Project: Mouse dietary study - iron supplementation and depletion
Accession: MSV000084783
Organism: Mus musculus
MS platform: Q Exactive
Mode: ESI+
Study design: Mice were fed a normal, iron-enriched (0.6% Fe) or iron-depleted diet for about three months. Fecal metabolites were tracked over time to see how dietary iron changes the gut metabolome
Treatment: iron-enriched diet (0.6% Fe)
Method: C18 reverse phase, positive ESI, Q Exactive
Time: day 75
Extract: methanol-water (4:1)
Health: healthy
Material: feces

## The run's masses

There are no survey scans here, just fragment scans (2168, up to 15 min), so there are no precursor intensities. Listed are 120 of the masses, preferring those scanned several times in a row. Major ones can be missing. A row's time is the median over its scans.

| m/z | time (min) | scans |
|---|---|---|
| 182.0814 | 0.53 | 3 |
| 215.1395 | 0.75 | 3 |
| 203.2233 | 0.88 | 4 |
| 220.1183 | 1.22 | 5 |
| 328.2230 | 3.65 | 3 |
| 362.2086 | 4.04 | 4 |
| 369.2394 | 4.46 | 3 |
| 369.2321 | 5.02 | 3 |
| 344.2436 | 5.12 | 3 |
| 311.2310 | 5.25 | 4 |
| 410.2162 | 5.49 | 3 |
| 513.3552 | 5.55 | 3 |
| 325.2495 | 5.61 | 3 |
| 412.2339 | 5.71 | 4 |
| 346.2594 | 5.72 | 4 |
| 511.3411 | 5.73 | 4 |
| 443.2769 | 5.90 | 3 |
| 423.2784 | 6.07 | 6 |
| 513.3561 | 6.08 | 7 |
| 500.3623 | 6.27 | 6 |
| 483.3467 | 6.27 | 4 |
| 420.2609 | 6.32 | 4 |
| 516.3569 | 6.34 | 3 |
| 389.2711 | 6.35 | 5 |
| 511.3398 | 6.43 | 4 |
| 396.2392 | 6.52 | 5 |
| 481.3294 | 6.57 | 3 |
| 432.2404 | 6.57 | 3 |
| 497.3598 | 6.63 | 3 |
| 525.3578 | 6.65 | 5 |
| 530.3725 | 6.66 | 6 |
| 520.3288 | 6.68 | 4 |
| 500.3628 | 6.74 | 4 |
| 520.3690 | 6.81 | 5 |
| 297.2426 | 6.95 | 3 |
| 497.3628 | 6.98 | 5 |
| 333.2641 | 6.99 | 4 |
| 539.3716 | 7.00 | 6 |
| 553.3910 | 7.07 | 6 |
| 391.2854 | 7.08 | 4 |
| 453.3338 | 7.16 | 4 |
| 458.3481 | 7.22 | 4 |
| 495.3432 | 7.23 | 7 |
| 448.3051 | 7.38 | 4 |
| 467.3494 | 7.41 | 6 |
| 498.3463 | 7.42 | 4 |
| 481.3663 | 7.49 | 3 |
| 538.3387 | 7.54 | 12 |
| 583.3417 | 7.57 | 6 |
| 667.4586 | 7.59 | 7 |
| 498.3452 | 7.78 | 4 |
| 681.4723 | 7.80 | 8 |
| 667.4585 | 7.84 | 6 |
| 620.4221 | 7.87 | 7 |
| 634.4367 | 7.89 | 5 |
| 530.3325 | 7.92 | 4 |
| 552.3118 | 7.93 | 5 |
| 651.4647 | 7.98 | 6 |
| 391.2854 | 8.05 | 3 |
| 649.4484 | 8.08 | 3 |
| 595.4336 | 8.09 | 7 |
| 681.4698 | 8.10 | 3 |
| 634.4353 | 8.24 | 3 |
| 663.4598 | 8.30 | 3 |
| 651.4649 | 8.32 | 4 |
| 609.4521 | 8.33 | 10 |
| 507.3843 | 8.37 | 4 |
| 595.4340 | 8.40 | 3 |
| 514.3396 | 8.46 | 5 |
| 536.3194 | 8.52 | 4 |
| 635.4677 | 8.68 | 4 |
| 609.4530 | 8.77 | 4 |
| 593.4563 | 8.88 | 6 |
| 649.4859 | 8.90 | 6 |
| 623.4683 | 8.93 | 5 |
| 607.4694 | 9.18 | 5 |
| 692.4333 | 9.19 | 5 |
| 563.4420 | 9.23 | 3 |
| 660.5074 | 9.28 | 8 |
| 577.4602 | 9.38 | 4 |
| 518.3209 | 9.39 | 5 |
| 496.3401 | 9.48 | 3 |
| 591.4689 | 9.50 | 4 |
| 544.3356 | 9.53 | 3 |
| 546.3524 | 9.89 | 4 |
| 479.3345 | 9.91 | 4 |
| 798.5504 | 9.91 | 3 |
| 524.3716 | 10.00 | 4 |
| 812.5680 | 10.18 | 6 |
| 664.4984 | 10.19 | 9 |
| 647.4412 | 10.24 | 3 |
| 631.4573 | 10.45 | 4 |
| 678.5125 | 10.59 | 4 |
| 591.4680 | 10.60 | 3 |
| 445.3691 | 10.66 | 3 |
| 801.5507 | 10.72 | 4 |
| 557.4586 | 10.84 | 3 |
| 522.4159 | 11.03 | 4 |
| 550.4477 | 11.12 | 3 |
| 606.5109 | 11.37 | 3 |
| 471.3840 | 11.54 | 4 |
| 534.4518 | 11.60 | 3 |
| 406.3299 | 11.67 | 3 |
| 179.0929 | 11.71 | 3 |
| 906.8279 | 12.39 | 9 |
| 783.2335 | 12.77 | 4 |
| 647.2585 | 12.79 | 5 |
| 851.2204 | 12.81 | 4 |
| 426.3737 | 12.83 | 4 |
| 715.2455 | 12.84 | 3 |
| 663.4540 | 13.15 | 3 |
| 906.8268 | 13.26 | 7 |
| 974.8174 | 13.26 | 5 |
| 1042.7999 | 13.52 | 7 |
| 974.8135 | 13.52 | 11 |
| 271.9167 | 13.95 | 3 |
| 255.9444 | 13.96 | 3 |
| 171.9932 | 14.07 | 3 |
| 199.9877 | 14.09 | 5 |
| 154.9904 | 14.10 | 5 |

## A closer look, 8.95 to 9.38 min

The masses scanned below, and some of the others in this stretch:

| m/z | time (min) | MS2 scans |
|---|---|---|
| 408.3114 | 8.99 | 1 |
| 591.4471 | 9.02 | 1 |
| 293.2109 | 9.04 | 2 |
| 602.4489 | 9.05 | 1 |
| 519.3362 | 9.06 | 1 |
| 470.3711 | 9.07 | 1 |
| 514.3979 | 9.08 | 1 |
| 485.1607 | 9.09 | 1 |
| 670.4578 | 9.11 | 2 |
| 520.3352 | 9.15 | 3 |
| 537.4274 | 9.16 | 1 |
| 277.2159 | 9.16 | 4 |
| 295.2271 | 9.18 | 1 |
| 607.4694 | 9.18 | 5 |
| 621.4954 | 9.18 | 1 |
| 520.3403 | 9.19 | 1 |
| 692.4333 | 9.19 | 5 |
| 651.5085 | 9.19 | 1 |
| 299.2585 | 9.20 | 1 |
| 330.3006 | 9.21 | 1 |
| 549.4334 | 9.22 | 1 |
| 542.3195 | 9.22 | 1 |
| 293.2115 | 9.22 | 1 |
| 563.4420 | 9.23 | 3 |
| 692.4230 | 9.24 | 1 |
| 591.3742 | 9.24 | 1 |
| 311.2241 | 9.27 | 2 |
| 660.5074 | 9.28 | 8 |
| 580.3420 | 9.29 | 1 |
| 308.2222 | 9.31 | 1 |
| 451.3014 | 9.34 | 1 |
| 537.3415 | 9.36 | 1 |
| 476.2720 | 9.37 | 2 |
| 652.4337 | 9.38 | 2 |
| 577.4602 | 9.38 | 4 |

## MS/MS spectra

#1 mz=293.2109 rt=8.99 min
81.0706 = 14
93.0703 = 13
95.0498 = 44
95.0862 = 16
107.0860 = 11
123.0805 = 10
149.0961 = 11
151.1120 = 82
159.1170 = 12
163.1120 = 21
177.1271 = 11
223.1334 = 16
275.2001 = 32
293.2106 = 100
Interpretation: Ion formula C18H29O3+; adduct and structure open.
Peak formulas, by exact mass:
293.2106: C18H29O3+ (precursor)
223.1334: C13H19O3+ (C5H10 lost)
163.1120: C11H15O+
159.1170: C12H15+
151.1120: C10H15O+
149.0961: C10H13O+
123.0805: C8H11O+
107.0860: C8H11+
95.0862: C7H11+
95.0498: C6H7O+
93.0703: C7H9+
81.0706: C6H9+

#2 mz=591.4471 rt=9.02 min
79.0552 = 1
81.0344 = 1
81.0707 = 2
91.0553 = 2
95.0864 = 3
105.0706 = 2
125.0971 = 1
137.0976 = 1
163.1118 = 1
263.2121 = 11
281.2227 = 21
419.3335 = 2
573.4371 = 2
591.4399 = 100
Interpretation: Small ions: 125.0971 C8H13O+, 105.0706 C8H9+, 95.0864 C7H11+, 91.0553 C7H7+, 81.0707 C6H9+, 81.0344 C5H5O+, 79.0552 C6H7+. Tentative formulas, best first: C33H59N4O5+ 0.18.

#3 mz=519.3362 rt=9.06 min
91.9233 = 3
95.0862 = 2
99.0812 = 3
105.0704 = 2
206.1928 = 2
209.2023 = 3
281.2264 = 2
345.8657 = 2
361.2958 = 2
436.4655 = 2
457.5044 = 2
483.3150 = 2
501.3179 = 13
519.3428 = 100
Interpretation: Neutral losses: 2 H2O to 483.3150. Small ions: 105.0704 C8H9+, 99.0812 C6H11O+, 95.0862 C7H11+.

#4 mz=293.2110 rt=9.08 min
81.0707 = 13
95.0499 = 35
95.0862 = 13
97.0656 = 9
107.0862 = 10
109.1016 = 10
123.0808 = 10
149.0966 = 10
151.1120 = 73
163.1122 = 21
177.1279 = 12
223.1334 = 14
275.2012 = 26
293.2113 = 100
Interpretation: Ion formula C18H29O3+; adduct and structure open.
Peak formulas, by exact mass:
293.2113: C18H29O3+ (precursor)
275.2012: C18H27O2+ (H2O lost)
223.1334: C13H19O3+ (C5H10 lost)
177.1279: C12H17O+
163.1122: C11H15O+
151.1120: C10H15O+
149.0966: C10H13O+
123.0808: C8H11O+
109.1016: C8H13+
107.0862: C8H11+
97.0656: C6H9O+
95.0862: C7H11+
95.0499: C6H7O+
81.0707: C6H9+

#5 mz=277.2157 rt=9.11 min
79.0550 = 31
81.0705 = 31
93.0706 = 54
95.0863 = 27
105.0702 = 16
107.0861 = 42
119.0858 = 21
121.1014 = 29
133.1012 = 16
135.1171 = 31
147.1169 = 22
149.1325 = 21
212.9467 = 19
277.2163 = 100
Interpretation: Ion formula C18H29O2+; adduct and structure open.
Peak formulas, by exact mass:
277.2163: C18H29O2+ (precursor)
149.1325: C11H17+
147.1169: C11H15+
135.1171: C10H15+
133.1012: C10H13+
121.1014: C9H13+
119.0858: C9H11+
107.0861: C8H11+
105.0702: C8H9+
95.0863: C7H11+
93.0706: C7H9+
81.0705: C6H9+
79.0550: C6H7+

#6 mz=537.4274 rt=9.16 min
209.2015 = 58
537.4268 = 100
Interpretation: Tentative formulas, best first: C31H57N2O5+ 0.41.

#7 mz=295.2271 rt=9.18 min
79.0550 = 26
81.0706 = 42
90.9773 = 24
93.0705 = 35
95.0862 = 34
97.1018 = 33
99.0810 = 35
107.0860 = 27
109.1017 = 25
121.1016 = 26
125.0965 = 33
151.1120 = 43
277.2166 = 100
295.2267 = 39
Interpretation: Ion formula C18H31O3+; adduct and structure open.
Peak formulas, by exact mass:
295.2267: C18H31O3+ (precursor)
277.2166: C18H29O2+ (H2O lost)
151.1120: C10H15O+
125.0965: C8H13O+
121.1016: C9H13+
109.1017: C8H13+
107.0860: C8H11+
99.0810: C6H11O+
97.1018: C7H13+
95.0862: C7H11+
93.0705: C7H9+
81.0706: C6H9+
79.0550: C6H7+

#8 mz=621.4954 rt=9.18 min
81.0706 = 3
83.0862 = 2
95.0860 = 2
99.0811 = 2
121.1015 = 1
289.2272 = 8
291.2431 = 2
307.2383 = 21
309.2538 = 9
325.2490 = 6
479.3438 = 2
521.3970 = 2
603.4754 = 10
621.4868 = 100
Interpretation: Small ions: 121.1015 C9H13+, 99.0811 C6H11O+, 95.0860 C7H11+, 83.0862 C6H11+, 81.0706 C6H9+.

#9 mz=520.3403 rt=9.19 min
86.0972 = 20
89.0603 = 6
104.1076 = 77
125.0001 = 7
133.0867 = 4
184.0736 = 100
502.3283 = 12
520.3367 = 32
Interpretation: lysophosphatidylcholine; LPC 18:2; C26H50NO7P; [M+H]+.
Peak formulas, by exact mass:
520.3367: C26H51NO7P+ (precursor)
184.0736: C5H15NO4P+
125.0001: C2H6O4P+
104.1076: C5H14NO+
86.0972: C5H12N+

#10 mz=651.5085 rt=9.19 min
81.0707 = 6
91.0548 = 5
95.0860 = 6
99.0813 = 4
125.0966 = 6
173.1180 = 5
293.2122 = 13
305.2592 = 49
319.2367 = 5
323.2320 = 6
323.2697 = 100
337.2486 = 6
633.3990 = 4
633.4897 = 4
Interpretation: Small ions: 125.0966 C8H13O+, 95.0860 C7H11+, 81.0707 C6H9+.

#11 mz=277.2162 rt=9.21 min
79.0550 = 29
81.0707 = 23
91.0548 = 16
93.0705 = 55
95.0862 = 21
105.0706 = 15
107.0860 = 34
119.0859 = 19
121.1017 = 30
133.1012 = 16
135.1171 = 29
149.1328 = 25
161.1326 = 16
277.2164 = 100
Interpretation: Ion formula C18H29O2+; adduct and structure open.
Peak formulas, by exact mass:
277.2164: C18H29O2+ (precursor)
161.1326: C12H17+
149.1328: C11H17+
135.1171: C10H15+
133.1012: C10H13+
121.1017: C9H13+
119.0859: C9H11+
107.0860: C8H11+
105.0706: C8H9+
95.0862: C7H11+
93.0705: C7H9+
91.0548: C7H7+
81.0707: C6H9+
79.0550: C6H7+

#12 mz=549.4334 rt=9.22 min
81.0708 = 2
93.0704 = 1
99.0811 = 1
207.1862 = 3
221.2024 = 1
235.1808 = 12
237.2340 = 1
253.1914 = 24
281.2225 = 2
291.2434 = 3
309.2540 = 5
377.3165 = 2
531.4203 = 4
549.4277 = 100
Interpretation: Small ions: 99.0811 C6H11O+, 93.0704 C7H9+, 81.0708 C6H9+.

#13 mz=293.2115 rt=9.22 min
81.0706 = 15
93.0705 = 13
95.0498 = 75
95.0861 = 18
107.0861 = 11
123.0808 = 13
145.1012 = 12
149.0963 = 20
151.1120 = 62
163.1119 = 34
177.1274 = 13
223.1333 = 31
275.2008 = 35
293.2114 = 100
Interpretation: Ion formula C18H29O3+; adduct and structure open.
Peak formulas, by exact mass:
293.2114: C18H29O3+ (precursor)
275.2008: C18H27O2+ (H2O lost)
223.1333: C13H19O3+ (C5H10 lost)
177.1274: C12H17O+
163.1119: C11H15O+
151.1120: C10H15O+
149.0963: C10H13O+
145.1012: C11H13+
123.0808: C8H11O+
107.0861: C8H11+
95.0861: C7H11+
95.0498: C6H7O+
93.0705: C7H9+
81.0706: C6H9+

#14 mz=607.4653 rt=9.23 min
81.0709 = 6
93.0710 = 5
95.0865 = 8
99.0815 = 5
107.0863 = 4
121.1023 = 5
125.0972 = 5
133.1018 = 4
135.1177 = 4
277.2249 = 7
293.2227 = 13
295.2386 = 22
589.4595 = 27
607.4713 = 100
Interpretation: Small ions: 135.1177 C10H15+, 133.1018 C10H13+, 125.0972 C8H13O+, 121.1023 C9H13+, 107.0863 C8H11+, 99.0815 C6H11O+, 95.0865 C7H11+, 93.0710 C7H9+, 81.0709 C6H9+.

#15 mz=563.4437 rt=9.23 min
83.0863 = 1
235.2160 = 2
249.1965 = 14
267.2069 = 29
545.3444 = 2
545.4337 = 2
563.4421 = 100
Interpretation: Tentative formulas, best first: C33H59N2O5+ 0.48.

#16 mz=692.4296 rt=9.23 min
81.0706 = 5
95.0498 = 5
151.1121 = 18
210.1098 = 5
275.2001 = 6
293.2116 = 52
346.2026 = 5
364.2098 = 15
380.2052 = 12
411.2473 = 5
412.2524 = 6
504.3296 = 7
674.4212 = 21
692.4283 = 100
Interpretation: Formula only (level 4): C38H54FN7O4, [M+H]+.
Peak formulas, by exact mass:
692.4283: C38H55FN7O4+ (precursor)
674.4212: C38H53FN7O3+ (H2O lost)
411.2473: C25H32FN2O2+
210.1098: C7H12N7O+
151.1121: C10H15O+
81.0706: C6H9+

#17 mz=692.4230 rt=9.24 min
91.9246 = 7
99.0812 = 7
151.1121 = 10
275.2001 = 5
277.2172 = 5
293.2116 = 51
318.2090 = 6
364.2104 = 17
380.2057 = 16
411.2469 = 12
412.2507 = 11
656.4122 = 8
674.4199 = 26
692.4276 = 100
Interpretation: Small ions: 99.0812 C6H11O+.

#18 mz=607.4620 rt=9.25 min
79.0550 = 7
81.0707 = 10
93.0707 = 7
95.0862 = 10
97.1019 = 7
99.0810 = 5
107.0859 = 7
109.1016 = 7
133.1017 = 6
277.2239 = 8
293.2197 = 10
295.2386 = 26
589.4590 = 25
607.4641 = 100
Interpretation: Small ions: 133.1017 C10H13+, 109.1016 C8H13+, 107.0859 C8H11+, 99.0810 C6H11O+, 97.1019 C7H13+, 95.0862 C7H11+, 93.0707 C7H9+, 81.0707 C6H9+, 79.0550 C6H7+.

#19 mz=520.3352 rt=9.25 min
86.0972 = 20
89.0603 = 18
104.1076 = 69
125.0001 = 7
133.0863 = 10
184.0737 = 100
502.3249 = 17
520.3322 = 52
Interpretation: Neutral losses: H2O to 502.3249. Small ions: 104.1076 C5H14NO+, 89.0603 C4H9O2+, 86.0972 C5H12N+. Possible markers: 104.1076 (choline), 89.0603 (polyethylene glycol unit).

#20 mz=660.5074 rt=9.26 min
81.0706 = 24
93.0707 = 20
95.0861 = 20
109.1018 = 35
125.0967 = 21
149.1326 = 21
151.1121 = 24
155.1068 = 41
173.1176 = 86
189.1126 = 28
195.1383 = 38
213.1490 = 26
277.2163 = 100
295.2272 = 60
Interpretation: Small ions: 149.1326 C11H17+, 125.0967 C8H13O+, 109.1018 C8H13+, 95.0861 C7H11+, 93.0707 C7H9+, 81.0706 C6H9+. Tentative formulas, best first: C36H70NO9+ 0.18.

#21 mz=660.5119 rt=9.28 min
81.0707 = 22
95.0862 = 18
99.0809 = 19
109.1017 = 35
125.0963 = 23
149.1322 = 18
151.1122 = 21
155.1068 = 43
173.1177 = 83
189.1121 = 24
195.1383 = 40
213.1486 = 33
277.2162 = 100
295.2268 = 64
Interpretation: Small ions: 151.1122 C10H15O+, 109.1017 C8H13+, 99.0809 C6H11O+, 95.0862 C7H11+, 81.0707 C6H9+. Tentative formulas, best first: C40H71NO4P+ 0.18.

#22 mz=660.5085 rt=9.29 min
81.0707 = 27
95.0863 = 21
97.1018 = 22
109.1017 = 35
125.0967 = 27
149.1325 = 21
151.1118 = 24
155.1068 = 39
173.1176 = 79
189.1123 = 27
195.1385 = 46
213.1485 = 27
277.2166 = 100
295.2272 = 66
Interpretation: Small ions: 149.1325 C11H17+, 125.0967 C8H13O+, 109.1017 C8H13+, 97.1018 C7H13+, 95.0863 C7H11+, 81.0707 C6H9+.

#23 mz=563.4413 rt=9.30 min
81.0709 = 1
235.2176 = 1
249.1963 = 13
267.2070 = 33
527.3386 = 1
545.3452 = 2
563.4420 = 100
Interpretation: Tentative formulas, best first: C33H59N2O5+ 0.73. Top candidate: [M+H]+ of C33H58N2O5. If C33H59N2O5+: peaks explained: 267.2070 C15H27N2O2+, 249.1963 C15H25N2O+, 235.2176 C15H27N2+, 81.0709 C6H9+.

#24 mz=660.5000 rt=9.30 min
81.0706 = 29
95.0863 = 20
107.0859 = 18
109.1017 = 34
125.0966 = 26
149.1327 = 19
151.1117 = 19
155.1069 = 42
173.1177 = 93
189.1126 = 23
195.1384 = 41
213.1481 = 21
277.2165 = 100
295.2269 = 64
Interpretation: Tentative formulas, best first: C43H66NO4+ 0.60. If C43H66NO4+: peaks explained: 295.2269 C18H31O3+, 277.2165 C18H29O2+, 195.1384 C12H19O2+, 189.1126 C9H17O4+, 173.1177 C9H17O3+, 155.1069 C9H15O2+, 151.1117 C10H15O+, 149.1327 C11H17+, 125.0966 C8H13O+, 109.1017 C8H13+, 107.0859 C8H11+, 95.0863 C7H11+, 81.0706 C6H9+.

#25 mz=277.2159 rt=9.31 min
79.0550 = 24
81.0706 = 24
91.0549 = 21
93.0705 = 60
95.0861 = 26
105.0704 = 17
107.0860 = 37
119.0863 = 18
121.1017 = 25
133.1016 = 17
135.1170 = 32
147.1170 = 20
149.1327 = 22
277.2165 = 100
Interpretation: Ion formula C18H29O2+; adduct and structure open.
Peak formulas, by exact mass:
277.2165: C18H29O2+ (precursor)
149.1327: C11H17+
147.1170: C11H15+
135.1170: C10H15+
133.1016: C10H13+
121.1017: C9H13+
119.0863: C9H11+
107.0860: C8H11+
105.0704: C8H9+
95.0861: C7H11+
93.0705: C7H9+
91.0549: C7H7+
81.0706: C6H9+
79.0550: C6H7+

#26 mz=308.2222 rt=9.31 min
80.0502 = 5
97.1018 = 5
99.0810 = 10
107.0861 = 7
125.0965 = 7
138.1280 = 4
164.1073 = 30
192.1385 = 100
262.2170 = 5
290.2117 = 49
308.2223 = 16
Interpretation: Likely formula C18H29NO3 ([M+H]+, ion C18H30NO3+).
Ranked candidates for C18H29NO3 [M+H]+:
0.18 CCCCCc1ccc(C(=O)CCCCCCCC(=O)O)[nH]1 (in silico)
0.82 something else
Peak formulas, by exact mass:
308.2223: C18H30NO3+ (precursor)
290.2117: C18H28NO2+ (H2O lost)
262.2170: C17H28NO+ (CH2O2 lost)
192.1385: C12H18NO+
164.1073: C10H14NO+
138.1280: C9H16N+
125.0965: C8H13O+
107.0861: C8H11+
99.0810: C6H11O+
97.1018: C7H13+
80.0502: C5H6N+

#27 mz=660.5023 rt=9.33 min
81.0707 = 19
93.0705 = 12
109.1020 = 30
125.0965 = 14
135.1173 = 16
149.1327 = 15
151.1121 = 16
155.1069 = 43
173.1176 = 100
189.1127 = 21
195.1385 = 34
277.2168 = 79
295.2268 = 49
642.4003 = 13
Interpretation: Small ions: 149.1327 C11H17+, 135.1173 C10H15+, 109.1020 C8H13+, 93.0705 C7H9+, 81.0707 C6H9+. Tentative formulas, best first: C36H70NO9+ 0.19.

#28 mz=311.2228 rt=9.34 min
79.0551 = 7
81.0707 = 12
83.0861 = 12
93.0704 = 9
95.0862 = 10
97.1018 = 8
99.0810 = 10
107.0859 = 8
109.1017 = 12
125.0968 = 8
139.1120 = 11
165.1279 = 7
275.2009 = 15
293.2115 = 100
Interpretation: Ion formula C18H31O4+; adduct and structure open.
Peak formulas, by exact mass:
293.2115: C18H29O3+ (H2O lost)
275.2009: C18H27O2+ (2 H2O lost)
165.1279: C11H17O+
139.1120: C9H15O+
125.0968: C8H13O+
109.1017: C8H13+
107.0859: C8H11+
99.0810: C6H11O+
97.1018: C7H13+
95.0862: C7H11+
93.0704: C7H9+
83.0861: C6H11+
81.0707: C6H9+
79.0551: C6H7+

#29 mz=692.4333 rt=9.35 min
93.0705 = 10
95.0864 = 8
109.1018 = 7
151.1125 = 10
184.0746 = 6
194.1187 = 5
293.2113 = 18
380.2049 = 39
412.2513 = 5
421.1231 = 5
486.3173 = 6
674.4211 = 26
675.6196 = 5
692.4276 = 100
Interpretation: Small ions: 151.1125 C10H15O+, 109.1018 C8H13+, 95.0864 C7H11+, 93.0705 C7H9+.

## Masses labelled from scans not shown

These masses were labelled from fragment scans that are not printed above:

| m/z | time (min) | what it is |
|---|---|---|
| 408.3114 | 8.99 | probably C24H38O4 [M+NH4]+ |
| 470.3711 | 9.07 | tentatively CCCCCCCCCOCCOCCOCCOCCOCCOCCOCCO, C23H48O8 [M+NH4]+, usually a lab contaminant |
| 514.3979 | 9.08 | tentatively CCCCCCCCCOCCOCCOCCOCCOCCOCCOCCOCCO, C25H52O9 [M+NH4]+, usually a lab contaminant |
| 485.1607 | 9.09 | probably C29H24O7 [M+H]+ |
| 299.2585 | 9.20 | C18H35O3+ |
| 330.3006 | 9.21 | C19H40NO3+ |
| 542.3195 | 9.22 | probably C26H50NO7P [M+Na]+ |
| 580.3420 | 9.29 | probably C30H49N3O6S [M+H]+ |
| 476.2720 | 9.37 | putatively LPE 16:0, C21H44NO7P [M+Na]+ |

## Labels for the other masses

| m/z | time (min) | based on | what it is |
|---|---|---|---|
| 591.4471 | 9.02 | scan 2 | not assigned |
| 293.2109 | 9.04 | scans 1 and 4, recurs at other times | C18H29O3+ (perhaps background, or a peak's tail) |
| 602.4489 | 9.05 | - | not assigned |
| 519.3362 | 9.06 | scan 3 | not assigned |
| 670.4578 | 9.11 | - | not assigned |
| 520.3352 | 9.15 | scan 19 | not assigned |
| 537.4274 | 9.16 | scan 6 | not assigned |
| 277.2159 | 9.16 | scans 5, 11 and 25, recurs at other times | C18H29O2+ (perhaps background, or a peak's tail) |
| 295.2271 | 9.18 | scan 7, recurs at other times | C18H31O3+ (perhaps background, or a peak's tail) |
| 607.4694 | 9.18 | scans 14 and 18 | not assigned |
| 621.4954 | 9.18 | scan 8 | not assigned |
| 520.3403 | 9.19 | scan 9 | LPC 18:2, C26H50NO7P [M+H]+ |
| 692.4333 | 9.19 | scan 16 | probably C38H54FN7O4 [M+H]+ |
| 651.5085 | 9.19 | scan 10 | not assigned |
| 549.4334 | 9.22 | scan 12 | not assigned |
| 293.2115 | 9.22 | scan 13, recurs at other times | C18H29O3+ (perhaps background, or a peak's tail) |
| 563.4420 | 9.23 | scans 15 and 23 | not assigned |
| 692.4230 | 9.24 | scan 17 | not assigned |
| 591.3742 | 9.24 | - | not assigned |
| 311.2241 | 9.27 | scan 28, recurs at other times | C18H31O4+ (perhaps background, or a peak's tail) |
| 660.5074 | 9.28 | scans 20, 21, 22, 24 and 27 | not assigned |
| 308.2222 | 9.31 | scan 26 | probably C18H29NO3 [M+H]+ |
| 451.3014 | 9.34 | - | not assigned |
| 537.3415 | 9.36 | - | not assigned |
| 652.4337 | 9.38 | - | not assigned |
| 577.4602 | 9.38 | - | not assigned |